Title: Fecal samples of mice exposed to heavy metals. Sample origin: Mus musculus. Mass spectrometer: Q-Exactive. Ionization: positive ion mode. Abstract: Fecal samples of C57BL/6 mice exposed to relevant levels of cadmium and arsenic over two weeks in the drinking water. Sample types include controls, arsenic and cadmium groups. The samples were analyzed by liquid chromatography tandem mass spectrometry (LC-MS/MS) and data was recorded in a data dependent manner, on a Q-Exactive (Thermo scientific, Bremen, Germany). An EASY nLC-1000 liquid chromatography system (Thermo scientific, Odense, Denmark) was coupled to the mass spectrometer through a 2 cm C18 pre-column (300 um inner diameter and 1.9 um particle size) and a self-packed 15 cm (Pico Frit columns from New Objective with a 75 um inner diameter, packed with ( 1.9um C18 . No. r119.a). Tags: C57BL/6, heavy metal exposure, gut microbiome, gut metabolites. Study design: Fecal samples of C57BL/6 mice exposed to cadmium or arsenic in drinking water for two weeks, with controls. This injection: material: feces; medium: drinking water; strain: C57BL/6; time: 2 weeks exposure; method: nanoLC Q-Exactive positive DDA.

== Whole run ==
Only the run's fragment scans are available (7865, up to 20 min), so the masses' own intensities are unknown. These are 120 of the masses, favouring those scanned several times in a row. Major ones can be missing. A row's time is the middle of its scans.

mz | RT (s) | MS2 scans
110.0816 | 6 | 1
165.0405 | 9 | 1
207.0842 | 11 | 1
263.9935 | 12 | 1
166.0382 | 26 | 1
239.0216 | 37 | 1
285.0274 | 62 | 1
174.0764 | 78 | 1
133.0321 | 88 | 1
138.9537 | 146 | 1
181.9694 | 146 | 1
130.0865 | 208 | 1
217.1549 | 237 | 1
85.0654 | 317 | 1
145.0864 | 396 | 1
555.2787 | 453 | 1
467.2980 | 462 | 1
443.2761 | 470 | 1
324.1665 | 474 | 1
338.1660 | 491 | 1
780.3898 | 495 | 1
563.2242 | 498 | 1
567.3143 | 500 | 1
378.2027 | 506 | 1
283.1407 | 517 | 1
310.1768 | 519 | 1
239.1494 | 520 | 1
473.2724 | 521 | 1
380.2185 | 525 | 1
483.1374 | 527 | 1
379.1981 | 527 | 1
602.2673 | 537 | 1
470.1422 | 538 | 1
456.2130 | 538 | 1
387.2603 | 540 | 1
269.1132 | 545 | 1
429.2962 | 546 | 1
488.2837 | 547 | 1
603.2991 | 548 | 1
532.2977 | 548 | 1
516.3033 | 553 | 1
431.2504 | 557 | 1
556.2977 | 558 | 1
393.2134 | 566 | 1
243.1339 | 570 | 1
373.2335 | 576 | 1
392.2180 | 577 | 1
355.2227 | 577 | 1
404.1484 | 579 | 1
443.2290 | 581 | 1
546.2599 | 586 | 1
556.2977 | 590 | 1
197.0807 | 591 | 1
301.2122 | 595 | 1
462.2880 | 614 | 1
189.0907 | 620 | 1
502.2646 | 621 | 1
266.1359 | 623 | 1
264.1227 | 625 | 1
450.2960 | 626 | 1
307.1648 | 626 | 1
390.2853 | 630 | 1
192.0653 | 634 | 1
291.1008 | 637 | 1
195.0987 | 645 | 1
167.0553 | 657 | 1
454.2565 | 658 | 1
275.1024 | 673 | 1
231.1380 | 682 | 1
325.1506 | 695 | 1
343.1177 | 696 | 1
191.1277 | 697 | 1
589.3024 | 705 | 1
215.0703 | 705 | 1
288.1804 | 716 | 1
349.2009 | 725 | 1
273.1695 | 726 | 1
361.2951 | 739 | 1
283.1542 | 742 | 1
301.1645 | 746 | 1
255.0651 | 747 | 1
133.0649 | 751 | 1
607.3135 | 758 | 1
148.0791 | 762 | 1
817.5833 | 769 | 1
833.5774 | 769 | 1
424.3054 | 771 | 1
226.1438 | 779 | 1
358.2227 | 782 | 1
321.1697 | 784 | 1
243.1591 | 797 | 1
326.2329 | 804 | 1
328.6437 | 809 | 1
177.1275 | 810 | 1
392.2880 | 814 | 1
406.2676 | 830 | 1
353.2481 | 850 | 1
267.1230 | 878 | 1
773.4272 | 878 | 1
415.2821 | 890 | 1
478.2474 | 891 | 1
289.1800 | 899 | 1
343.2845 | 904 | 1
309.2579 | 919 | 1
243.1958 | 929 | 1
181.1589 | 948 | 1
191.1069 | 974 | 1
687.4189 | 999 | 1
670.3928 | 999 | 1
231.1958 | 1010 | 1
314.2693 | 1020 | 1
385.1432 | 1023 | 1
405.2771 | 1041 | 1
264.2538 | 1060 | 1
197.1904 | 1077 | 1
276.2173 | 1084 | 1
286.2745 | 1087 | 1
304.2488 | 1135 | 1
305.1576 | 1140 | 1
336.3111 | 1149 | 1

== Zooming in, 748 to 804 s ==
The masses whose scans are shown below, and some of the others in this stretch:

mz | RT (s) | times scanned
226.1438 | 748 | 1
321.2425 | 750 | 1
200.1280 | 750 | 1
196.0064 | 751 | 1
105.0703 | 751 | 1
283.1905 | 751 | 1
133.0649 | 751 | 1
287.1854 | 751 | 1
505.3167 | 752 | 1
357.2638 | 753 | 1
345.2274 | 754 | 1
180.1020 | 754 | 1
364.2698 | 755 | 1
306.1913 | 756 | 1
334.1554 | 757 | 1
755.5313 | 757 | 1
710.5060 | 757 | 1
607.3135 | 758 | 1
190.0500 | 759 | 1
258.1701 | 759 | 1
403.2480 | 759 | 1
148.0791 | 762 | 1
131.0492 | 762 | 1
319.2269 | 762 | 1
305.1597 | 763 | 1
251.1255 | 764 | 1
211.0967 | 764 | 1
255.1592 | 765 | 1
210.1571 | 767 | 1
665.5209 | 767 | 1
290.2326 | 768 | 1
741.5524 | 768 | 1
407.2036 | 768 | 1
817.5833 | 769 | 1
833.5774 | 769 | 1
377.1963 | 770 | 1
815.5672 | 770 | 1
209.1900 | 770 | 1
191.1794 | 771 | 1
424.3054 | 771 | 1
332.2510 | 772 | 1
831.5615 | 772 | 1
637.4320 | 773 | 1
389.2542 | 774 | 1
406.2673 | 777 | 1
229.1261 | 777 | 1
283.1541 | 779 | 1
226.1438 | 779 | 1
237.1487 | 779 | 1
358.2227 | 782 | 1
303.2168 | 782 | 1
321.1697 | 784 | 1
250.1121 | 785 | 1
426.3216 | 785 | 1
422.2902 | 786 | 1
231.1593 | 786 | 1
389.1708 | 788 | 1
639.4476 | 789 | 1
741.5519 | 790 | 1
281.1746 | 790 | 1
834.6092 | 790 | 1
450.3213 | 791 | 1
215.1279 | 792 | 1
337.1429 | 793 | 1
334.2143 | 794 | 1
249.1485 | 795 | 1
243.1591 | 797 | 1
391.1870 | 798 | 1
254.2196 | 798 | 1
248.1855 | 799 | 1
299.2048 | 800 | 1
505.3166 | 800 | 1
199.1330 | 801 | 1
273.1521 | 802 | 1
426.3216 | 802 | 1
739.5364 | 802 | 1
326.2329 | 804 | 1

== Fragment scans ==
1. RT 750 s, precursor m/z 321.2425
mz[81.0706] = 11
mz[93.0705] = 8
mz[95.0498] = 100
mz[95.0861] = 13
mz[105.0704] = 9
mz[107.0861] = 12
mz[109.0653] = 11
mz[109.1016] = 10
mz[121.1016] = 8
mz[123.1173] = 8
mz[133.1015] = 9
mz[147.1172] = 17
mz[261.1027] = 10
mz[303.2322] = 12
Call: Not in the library, but it fragments like FA 18:3 methyl ester offset by +27.9949 = +CO. So [M+H]+ of C20H32O3. The link is tentative.
Assigned peaks:
81.0706 = C6H9+
93.0705 = C7H9+
95.0498 = C6H7O+
95.0861 = C7H11+
105.0704 = C8H9+
107.0861 = C8H11+
109.0653 = C7H9O+
109.1016 = C8H13+
121.1016 = C9H13+
123.1173 = C9H15+ loss of C11H18O3
133.1015 = C10H13+ loss of C10H20O3
147.1172 = C11H15+ loss of C9H18O3

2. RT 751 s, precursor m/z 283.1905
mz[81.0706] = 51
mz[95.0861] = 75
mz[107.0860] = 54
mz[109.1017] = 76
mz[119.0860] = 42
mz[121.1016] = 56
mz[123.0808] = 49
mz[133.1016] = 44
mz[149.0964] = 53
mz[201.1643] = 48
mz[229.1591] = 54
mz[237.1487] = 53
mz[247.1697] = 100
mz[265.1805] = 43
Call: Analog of Verrucarol (CC1=CC2OC3CC(O)C(C)(C2(CO)CC1)C31CO1); mass difference +16.0313, +CH4. Formula C16H26O4, [M+H]+. The scaffold is a hypothesis.
Assigned peaks:
81.0706 = C6H9+
95.0861 = C7H11+ loss of C9H16O4
107.0860 = C8H11+ loss of C8H16O4
109.1017 = C8H13+ loss of C8H14O4
119.0860 = C9H11+ loss of C7H16O4
121.1016 = C9H13+ loss of C7H14O4
123.0808 = C8H11O+ loss of C8H16O3
133.1016 = C10H13+ loss of C6H14O4
149.0964 = C10H13O+ loss of C6H14O3
201.1643 = C15H21+
229.1591 = C16H21O+ loss of 3 H2O
247.1697 = C16H23O2+ loss of 2 H2O
265.1805 = C16H25O3+ loss of H2O

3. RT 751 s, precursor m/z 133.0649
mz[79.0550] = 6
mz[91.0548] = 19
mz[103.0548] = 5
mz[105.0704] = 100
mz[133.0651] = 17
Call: Ion formula C9H9O+; adduct and structure open.
Assigned peaks:
79.0550 = C6H7+ loss of C3H2O
91.0548 = C7H7+ loss of C2H2O
103.0548 = C8H7+ loss of CH2O
105.0704 = C8H9+ loss of CO
133.0651 = C9H9O+ precursor

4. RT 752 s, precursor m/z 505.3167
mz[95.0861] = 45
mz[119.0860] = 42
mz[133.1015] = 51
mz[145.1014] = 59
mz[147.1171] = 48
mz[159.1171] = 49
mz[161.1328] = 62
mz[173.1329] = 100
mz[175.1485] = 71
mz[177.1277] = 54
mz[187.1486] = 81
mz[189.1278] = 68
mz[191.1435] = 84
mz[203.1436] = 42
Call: Ion C29H45O7+, likely [M+H]+ of C29H44O7; structure open.
Assigned peaks:
95.0861 = C7H11+
119.0860 = C9H11+
133.1015 = C10H13+
145.1014 = C11H13+
147.1171 = C11H15+
159.1171 = C12H15+
161.1328 = C12H17+
173.1329 = C13H17+
175.1485 = C13H19+
177.1277 = C12H17O+
187.1486 = C14H19+
189.1278 = C13H17O+
191.1435 = C13H19O+
203.1436 = C14H19O+

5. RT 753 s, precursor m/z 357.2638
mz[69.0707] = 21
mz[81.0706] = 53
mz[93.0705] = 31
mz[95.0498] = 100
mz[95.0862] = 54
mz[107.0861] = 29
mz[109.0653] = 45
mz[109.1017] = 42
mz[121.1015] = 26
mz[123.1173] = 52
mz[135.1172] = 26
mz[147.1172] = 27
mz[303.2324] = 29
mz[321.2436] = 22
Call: Ion C20H37O5+, likely [M+H]+ of C20H36O5; structure open.
Assigned peaks:
69.0707 = C5H9+
81.0706 = C6H9+
93.0705 = C7H9+
95.0498 = C6H7O+
95.0862 = C7H11+
107.0861 = C8H11+
109.0653 = C7H9O+
109.1017 = C8H13+
121.1015 = C9H13+
123.1173 = C9H15+
135.1172 = C10H15+
147.1172 = C11H15+
303.2324 = C20H31O2+ loss of 3 H2O
321.2436 = C20H33O3+ loss of 2 H2O

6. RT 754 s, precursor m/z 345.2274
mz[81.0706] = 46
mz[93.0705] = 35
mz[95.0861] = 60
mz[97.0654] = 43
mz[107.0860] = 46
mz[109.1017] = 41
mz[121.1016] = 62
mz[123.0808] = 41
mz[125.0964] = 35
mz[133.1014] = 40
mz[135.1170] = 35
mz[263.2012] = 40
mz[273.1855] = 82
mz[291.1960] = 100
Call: Ion C18H33O6+, likely [M+H]+ of C18H32O6; structure open.
Assigned peaks:
81.0706 = C6H9+
93.0705 = C7H9+
95.0861 = C7H11+
97.0654 = C6H9O+
107.0860 = C8H11+
109.1017 = C8H13+
121.1016 = C9H13+
123.0808 = C8H11O+
125.0964 = C8H13O+
133.1014 = C10H13+
135.1170 = C10H15+
263.2012 = C17H27O2+
273.1855 = C18H25O2+
291.1960 = C18H27O3+ loss of 3 H2O

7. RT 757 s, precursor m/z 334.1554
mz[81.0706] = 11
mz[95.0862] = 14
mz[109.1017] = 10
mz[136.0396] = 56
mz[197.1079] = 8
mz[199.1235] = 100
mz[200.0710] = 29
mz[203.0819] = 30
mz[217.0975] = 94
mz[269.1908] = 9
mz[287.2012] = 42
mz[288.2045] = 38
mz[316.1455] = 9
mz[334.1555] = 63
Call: Likely Tilivalline, O=C1c2cccc(O)c2NC(c2c[nH]c3ccccc23)C2CCCN12 or a close isomer (C20H19N3O2, [M+H]+).
Assigned peaks:
81.0706 = C6H9+
95.0862 = C7H11+
109.1017 = C8H13+
136.0396 = C7H6NO2+ loss of C13H14N2
197.1079 = C13H13N2+ loss of C7H7NO2
199.1235 = C13H15N2+ loss of C7H5NO2
200.0710 = C12H10NO2+ loss of C8H10N2
203.0819 = C11H11N2O2+ loss of C9H9N
217.0975 = C12H13N2O2+ loss of C8H7N
316.1455 = C20H18N3O+ loss of H2O
334.1555 = C20H20N3O2+ precursor
Ranked candidates for C20H19N3O2 [M+H]+:
Tilivalline, O=C1c2cccc(O)c2NC(c2c[nH]c3ccccc23)C2CCCN12: 0.37
not listed: 0.63

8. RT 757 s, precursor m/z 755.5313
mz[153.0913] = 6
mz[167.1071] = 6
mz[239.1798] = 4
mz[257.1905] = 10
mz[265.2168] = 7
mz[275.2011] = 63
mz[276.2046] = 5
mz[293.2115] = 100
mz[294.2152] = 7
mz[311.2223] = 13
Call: Candidate ion formulas, none certain: C41H76N2O8P+ 0.09.

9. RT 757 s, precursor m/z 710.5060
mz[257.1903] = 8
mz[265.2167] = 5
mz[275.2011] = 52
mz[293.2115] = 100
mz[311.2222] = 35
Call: Best ion formula, uncertain: C36H72NO12+. This ion alone may not settle the call.
Assigned peaks:
257.1903 = C18H25O+
265.2167 = C17H29O2+
275.2011 = C18H27O2+
293.2115 = C18H29O3+
311.2222 = C18H31O4+

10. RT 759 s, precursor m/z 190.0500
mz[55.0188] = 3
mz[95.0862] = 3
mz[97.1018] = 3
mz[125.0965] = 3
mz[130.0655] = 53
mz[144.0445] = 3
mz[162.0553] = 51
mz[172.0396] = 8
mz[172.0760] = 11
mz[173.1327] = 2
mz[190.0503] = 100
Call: [M+H]+ of C10H7NO3; best candidate, uncertain: Kynurenic acid, O=C(O)c1cc(=O)c2ccccc2[nH]1.
Assigned peaks:
55.0188 = C3H3O+ loss of C7H5NO2
144.0445 = C9H6NO+ loss of CH2O2
162.0553 = C9H8NO2+ loss of CO
172.0396 = C10H6NO2+ loss of H2O
190.0503 = C10H8NO3+ precursor
Ranked candidates for C10H7NO3 [M+H]+:
Kynurenic acid, O=C(O)c1cc(=O)c2ccccc2[nH]1: 0.60
8-hydroxy-2-quinolinecarboxylic acid, O=C(O)c1ccc2cccc(O)c2n1: 0.06
not listed: 0.34

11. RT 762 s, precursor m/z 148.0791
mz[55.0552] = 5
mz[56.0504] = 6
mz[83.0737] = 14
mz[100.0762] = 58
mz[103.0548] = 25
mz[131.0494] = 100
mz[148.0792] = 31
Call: Ion C6H14NOS+, likely [M+H]+ of C6H13NOS; structure open.

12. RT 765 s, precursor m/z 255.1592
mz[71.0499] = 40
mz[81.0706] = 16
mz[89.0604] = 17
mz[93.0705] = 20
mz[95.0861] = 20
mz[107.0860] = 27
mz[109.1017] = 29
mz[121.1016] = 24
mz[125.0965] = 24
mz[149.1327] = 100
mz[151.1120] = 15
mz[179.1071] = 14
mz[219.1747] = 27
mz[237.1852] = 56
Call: Ion C14H23O4+, likely [M+H]+ of C14H22O4; structure open.
Assigned peaks:
71.0499 = C4H7O+ loss of C10H16O3
81.0706 = C6H9+ loss of C8H14O4
93.0705 = C7H9+ loss of C7H14O4
95.0861 = C7H11+ loss of C7H12O4
107.0860 = C8H11+ loss of C6H12O4
109.1017 = C8H13+ loss of C6H10O4
121.1016 = C9H13+ loss of C5H10O4
125.0965 = C8H13O+ loss of C6H10O3
149.1327 = C11H17+ loss of C3H6O4
151.1120 = C10H15O+ loss of C4H8O3
179.1071 = C11H15O2+ loss of C3H8O2
Ranked candidates for C14H22O4 [M+H]+:
CC1CCC2C(C)(O)OC3OC4(C)CCC1C32O4: 0.10
not listed: 0.90

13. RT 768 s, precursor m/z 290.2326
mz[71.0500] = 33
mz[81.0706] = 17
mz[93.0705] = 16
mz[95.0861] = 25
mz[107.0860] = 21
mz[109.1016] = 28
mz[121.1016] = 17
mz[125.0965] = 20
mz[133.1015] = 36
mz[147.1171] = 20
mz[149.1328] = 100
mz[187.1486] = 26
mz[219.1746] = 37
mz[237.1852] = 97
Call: Best ion formula, uncertain: C15H32NO4+.
Assigned peaks:
71.0500 = C4H7O+
81.0706 = C6H9+
93.0705 = C7H9+
95.0861 = C7H11+
107.0860 = C8H11+
109.1016 = C8H13+
121.1016 = C9H13+
125.0965 = C8H13O+
133.1015 = C10H13+
147.1171 = C11H15+
149.1328 = C11H17+
187.1486 = C14H19+
219.1746 = C15H23O+
237.1852 = C15H25O2+ loss of 2 H2O + NH3

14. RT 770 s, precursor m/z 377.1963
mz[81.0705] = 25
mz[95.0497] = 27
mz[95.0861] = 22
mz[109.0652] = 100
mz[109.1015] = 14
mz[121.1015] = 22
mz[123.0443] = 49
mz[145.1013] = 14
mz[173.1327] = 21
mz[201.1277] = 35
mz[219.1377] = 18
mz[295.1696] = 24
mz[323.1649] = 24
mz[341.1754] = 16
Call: Tentatively CC1CC2=C(CC3C(C)(CCC4(O)C(C)(C)C5OC5C(=O)C34C)O2)C(=O)O1 or a related isomer (C21H28O6, [M+H]+).
Assigned peaks:
81.0705 = C6H9+
95.0497 = C6H7O+
95.0861 = C7H11+
109.0652 = C7H9O+
109.1015 = C8H13+
121.1015 = C9H13+
123.0443 = C7H7O2+
145.1013 = C11H13+
173.1327 = C13H17+
201.1277 = C14H17O+ loss of C7H12O5
219.1377 = C14H19O2+ loss of C7H10O4
295.1696 = C20H23O2+
323.1649 = C21H23O3+ loss of 3 H2O
341.1754 = C21H25O4+ loss of 2 H2O
Ranked candidates for C21H28O6 [M+H]+:
CC1CC2=C(CC3C(C)(CCC4(O)C(C)(C)C5OC5C(=O)C34C)O2)C(=O)O1: 0.22
not listed: 0.78

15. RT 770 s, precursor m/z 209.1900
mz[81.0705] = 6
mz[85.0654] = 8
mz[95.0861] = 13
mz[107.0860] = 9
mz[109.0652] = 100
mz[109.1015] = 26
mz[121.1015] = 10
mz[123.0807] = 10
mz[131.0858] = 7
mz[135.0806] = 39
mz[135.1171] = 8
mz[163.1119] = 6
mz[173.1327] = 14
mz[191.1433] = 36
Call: Ion C14H25O+, likely [M+H]+ of C14H24O; structure open.
Assigned peaks:
81.0705 = C6H9+ loss of C8H16O
85.0654 = C5H9O+ loss of C9H16
95.0861 = C7H11+ loss of C7H14O
107.0860 = C8H11+ loss of C6H14O
109.0652 = C7H9O+ loss of C7H16
109.1015 = C8H13+ loss of C6H12O
121.1015 = C9H13+ loss of C5H12O
123.0807 = C8H11O+ loss of C6H14
135.1171 = C10H15+ loss of C4H10O

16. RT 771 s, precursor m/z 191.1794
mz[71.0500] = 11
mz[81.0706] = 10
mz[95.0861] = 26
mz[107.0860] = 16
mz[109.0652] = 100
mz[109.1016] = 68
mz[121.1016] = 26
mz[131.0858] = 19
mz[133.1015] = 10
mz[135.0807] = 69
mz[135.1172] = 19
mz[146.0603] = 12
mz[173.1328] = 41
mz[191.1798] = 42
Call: Appears at about the same time as scan 15, and together they fit one molecule, C14H24O, as [M+H]+ there and [M+H-H2O]+ here. So this ion is probably C14H23+.

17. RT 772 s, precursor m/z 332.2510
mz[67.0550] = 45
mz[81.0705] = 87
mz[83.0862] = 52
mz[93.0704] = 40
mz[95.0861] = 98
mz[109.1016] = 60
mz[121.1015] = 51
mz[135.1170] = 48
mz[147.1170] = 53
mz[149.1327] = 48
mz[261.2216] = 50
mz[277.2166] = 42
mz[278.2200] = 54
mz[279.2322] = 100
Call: Losses from the precursor: 3 H2O to 278.2200. Fragments with one fitting formula: 121.1015 C9H13+, 109.1016 C8H13+, 95.0861 C7H11+, 93.0704 C7H9+, 83.0862 C6H11+, 81.0705 C6H9+, 67.0550 C5H7+.

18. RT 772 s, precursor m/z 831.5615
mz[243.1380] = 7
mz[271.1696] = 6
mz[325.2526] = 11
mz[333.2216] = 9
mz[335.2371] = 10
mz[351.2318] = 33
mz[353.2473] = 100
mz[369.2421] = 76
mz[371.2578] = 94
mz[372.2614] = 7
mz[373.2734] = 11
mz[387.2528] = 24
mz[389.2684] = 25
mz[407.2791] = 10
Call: Best ion formula, uncertain: C48H79O11+. This ion alone may not settle the call.
Assigned peaks:
243.1380 = C16H19O2+
271.1696 = C18H23O2+
325.2526 = C23H33O+
333.2216 = C24H29O+
335.2371 = C24H31O+
351.2318 = C24H31O2+
353.2473 = C24H33O2+
369.2421 = C24H33O3+
371.2578 = C24H35O3+
373.2734 = C24H37O3+
387.2528 = C24H35O4+
389.2684 = C24H37O4+
407.2791 = C24H39O5+

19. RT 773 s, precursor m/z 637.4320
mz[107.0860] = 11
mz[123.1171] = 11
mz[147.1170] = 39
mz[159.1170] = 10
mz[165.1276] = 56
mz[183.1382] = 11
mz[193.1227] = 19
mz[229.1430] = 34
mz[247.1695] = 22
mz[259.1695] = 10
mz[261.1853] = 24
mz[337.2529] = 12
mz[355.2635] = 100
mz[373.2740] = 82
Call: Ion C36H61O9+, likely [M+H]+ of C36H60O9; structure open.
Assigned peaks:
107.0860 = C8H11+
123.1171 = C9H15+
147.1170 = C11H15+
159.1170 = C12H15+
165.1276 = C11H17O+
183.1382 = C11H19O2+
193.1227 = C12H17O2+
247.1695 = C16H23O2+
259.1695 = C17H23O2+
261.1853 = C17H25O2+
337.2529 = C24H33O+
355.2635 = C24H35O2+
373.2740 = C24H37O3+

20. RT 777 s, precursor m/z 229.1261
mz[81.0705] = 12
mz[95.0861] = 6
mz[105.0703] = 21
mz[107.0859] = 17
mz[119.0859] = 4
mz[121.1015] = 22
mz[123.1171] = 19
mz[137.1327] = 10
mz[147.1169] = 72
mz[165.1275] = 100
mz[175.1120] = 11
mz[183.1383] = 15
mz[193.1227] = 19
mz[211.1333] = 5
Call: Best ion formula, uncertain: C12H21O2S+. This spectrum alone may not be enough to confirm it.
Assigned peaks:
81.0705 = C6H9+ loss of C6H12O2S
95.0861 = C7H11+ loss of C5H10O2S
105.0703 = C8H9+
107.0859 = C8H11+ loss of C4H10O2S
119.0859 = C9H11+
121.1015 = C9H13+ loss of C3H8O2S
123.1171 = C9H15+ loss of C3H6O2S
137.1327 = C10H17+ loss of C2H4O2S
147.1169 = C11H15+
165.1275 = C11H17O+ loss of CH4OS
175.1120 = C12H15O+
183.1383 = C11H19O2+ loss of CH2S
193.1227 = C12H17O2+

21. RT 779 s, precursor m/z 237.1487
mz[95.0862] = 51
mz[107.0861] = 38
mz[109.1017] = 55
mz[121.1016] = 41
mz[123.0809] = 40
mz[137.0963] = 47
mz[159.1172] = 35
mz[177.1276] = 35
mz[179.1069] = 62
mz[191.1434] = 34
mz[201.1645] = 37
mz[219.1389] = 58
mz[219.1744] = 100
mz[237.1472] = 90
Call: Losses from the precursor: H2O to 219.1389, CH2O2 to 191.1434, C2H4O2 to 177.1276. Fragments with one fitting formula: 159.1172 C12H15+, 121.1016 C9H13+, 109.1017 C8H13+, 107.0861 C8H11+, 95.0862 C7H11+.

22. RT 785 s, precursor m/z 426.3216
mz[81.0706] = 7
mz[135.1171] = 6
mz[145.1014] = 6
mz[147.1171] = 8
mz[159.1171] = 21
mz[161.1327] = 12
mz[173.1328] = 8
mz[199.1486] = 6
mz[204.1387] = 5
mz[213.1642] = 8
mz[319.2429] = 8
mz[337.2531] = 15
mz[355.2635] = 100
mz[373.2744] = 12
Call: [M+NH4]+ of C24H40O5, probably Muricholic acid, CC(CCC(=O)O)C1CCC2C3C(O)C(O)C4CC(O)CCC4(C)C3CCC12C.
Assigned peaks:
81.0706 = C6H9+
135.1171 = C10H15+
145.1014 = C11H13+
147.1171 = C11H15+
159.1171 = C12H15+
161.1327 = C12H17+
173.1328 = C13H17+
199.1486 = C15H19+
204.1387 = C13H18NO+
213.1642 = C16H21+
337.2531 = C24H33O+
355.2635 = C24H35O2+
373.2744 = C24H37O3+ loss of 2 H2O + NH3
Ranked candidates for C24H40O5 [M+NH4]+:
Muricholic acid, CC(CCC(=O)O)C1CCC2C3C(O)C(O)C4CC(O)CCC4(C)C3CCC12C: 0.73
CC(CCC(=O)O)C1CCC2C3C(O)CC4CC(O)CCC4(C)C3C(O)CC12C: 0.05
not listed: 0.22

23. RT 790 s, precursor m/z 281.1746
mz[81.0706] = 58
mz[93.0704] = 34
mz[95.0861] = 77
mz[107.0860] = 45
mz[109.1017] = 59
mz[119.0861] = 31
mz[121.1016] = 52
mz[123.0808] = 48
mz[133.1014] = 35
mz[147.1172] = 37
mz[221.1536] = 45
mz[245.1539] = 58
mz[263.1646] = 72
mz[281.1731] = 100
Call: Losses from the precursor: H2O to 263.1646, 2 H2O to 245.1539, C2H4O2 to 221.1536. Fragments with one fitting formula: 147.1172 C11H15+, 133.1014 C10H13+, 121.1016 C9H13+, 119.0861 C9H11+, 109.1017 C8H13+, 107.0860 C8H11+, 95.0861 C7H11+, 93.0704 C7H9+, 81.0706 C6H9+.

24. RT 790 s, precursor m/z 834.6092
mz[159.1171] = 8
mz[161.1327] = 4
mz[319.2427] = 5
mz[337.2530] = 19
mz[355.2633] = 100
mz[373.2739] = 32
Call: Elutes with scan 22, and together they fit one molecule, C24H40O5, as [M+NH4]+ there and [2M+NH4]+ here. So this ion is probably C48H84NO10+.
Assigned peaks:
159.1171 = C12H15+
161.1327 = C12H17+
319.2427 = C24H31+
337.2530 = C24H33O+
355.2633 = C24H35O2+
373.2739 = C24H37O3+

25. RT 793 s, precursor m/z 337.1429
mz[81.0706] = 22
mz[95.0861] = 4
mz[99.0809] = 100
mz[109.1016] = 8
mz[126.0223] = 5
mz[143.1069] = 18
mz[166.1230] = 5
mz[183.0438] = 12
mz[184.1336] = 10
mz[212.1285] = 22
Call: Best ion formula, uncertain: C13H25N2O6S+. This spectrum alone may not be enough to confirm it.
Assigned peaks:
81.0706 = C6H9+
95.0861 = C7H11+
99.0809 = C6H11O+
109.1016 = C8H13+
126.0223 = C2H8NO3S+
143.1069 = C8H15O2+ loss of C5H10N2O4S
166.1230 = C10H16NO+ loss of C3H9NO5S
183.0438 = C4H11N2O4S+ loss of C9H14O2
184.1336 = C10H18NO2+ loss of C3H7NO4S
212.1285 = C11H18NO3+ loss of C2H7NO3S

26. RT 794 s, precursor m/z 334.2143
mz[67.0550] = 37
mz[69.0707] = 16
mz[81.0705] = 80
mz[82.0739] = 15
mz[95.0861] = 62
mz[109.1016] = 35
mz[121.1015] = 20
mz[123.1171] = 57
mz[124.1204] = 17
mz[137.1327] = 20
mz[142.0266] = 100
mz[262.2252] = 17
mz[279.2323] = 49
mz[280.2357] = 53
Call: Fragments with one fitting formula: 137.1327 C10H17+, 123.1171 C9H15+, 121.1015 C9H13+, 109.1016 C8H13+, 95.0861 C7H11+, 81.0705 C6H9+, 69.0707 C5H9+, 67.0550 C5H7+.

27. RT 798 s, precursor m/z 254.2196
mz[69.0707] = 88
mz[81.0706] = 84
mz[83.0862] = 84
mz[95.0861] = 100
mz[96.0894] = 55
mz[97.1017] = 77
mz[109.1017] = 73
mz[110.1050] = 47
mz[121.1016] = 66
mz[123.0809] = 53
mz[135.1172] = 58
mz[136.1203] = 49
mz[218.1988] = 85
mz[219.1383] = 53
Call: Best ion formula, uncertain: C16H29O2+. The selected precursor is its M+1 isotope peak.

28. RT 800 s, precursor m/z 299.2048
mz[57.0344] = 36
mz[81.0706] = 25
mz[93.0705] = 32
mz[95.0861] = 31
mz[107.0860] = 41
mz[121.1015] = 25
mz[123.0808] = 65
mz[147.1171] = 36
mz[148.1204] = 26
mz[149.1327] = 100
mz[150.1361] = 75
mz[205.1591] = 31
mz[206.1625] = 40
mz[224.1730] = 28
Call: Ion formula C16H28NO4+; adduct and structure open. The selected precursor is its M+1 isotope peak.

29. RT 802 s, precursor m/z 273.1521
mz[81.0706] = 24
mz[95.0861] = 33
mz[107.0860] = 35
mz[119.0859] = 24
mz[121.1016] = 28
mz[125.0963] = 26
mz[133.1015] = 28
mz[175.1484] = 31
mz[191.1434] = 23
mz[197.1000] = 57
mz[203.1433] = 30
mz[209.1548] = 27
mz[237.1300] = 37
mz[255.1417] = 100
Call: Losses from the precursor: H2O to 255.1417. Fragments with one fitting formula: 121.1016 C9H13+, 107.0860 C8H11+, 95.0861 C7H11+, 81.0706 C6H9+.

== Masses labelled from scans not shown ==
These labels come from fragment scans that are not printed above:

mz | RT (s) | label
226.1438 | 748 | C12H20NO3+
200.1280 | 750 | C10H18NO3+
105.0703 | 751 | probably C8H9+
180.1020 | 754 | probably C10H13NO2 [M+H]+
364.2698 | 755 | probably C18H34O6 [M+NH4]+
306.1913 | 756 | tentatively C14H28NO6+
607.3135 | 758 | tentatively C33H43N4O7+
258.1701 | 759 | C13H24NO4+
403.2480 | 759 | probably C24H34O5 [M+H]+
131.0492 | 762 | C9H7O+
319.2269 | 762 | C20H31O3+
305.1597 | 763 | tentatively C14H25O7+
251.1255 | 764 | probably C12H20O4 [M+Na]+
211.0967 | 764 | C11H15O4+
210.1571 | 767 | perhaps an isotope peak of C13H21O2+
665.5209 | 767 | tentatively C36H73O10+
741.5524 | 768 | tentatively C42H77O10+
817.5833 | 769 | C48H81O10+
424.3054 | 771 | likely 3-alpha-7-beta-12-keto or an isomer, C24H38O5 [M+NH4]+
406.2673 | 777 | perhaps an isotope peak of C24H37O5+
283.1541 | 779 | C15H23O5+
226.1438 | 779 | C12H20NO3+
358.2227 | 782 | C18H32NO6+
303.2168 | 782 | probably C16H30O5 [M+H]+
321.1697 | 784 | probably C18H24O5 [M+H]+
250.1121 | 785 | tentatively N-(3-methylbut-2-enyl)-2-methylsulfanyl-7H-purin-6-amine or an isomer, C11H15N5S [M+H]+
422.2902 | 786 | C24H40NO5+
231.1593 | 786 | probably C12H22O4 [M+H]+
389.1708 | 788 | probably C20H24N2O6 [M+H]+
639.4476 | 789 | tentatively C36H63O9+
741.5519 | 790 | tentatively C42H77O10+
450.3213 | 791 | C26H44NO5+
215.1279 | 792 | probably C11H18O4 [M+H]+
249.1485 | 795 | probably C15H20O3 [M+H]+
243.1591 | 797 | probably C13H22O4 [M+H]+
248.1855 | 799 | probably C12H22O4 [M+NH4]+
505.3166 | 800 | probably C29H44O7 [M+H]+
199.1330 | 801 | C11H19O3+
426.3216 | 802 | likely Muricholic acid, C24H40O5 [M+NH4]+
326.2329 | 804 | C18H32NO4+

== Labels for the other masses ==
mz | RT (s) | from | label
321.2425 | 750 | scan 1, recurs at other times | probably C20H32O3 [M+H]+ (perhaps background, or a peak's tail)
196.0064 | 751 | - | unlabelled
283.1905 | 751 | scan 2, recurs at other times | probably C16H26O4 [M+H]+ (perhaps background, or a peak's tail)
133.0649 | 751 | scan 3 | C9H9O+
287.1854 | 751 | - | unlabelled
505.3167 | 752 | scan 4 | probably C29H44O7 [M+H]+
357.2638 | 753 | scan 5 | probably C20H36O5 [M+H]+
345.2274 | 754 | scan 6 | probably C18H32O6 [M+H]+
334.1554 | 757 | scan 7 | likely Tilivalline or an isomer, C20H19N3O2 [M+H]+
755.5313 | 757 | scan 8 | unlabelled
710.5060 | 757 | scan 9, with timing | probably [2M+NH4]+ of the molecule that gives 364.2698 (C18H34O6)
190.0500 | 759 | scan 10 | tentatively Kynurenic acid, C10H7NO3 [M+H]+
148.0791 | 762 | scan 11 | probably C6H13NOS [M+H]+
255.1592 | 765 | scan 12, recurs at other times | probably C14H22O4 [M+H]+ (perhaps background, or a peak's tail)
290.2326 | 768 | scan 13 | tentatively C15H32NO4+
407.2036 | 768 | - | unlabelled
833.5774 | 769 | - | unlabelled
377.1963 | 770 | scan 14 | tentatively CC1CC2=C(CC3C(C)(CCC4(O)C(C)(C)C5OC5C(=O)C34C)O2)C(=O)O1 or an isomer, C21H28O6 [M+H]+
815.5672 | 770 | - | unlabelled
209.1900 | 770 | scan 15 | probably C14H24O [M+H]+
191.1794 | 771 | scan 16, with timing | probably [M+H-H2O]+ of the molecule that gives 209.1900 (C14H24O)
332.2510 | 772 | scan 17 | unlabelled
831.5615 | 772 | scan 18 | tentatively C48H79O11+
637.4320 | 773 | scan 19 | probably C36H60O9 [M+H]+
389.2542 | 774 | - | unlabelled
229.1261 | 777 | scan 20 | tentatively C12H21O2S+
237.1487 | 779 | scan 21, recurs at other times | unlabelled (perhaps background, or a peak's tail)
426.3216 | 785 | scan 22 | likely Muricholic acid, C24H40O5 [M+NH4]+
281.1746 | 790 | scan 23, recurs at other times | unlabelled (perhaps background, or a peak's tail)
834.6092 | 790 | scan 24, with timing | probably [2M+NH4]+ of the molecule that gives 426.3216 (likely Muricholic acid)
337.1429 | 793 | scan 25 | tentatively C13H25N2O6S+
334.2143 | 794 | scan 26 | unlabelled
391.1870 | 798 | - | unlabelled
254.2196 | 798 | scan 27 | perhaps an isotope peak of C16H29O2+
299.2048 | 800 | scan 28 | perhaps an isotope peak of C16H28NO4+
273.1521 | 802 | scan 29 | unlabelled
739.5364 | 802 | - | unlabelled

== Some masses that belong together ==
- At 755 s, 2 masses probably come from one molecule, C18H34O6: 364.2698 [M+NH4]+ and 710.5060 [2M+NH4]+.
- At 770 s, 2 masses probably come from one molecule, C14H24O: 209.1900 [M+H]+ and 191.1794 [M+H-H2O]+.
- At 785 s, 2 masses probably come from one molecule, likely Muricholic acid (C24H40O5): 426.3216 [M+NH4]+ and 834.6092 [2M+NH4]+.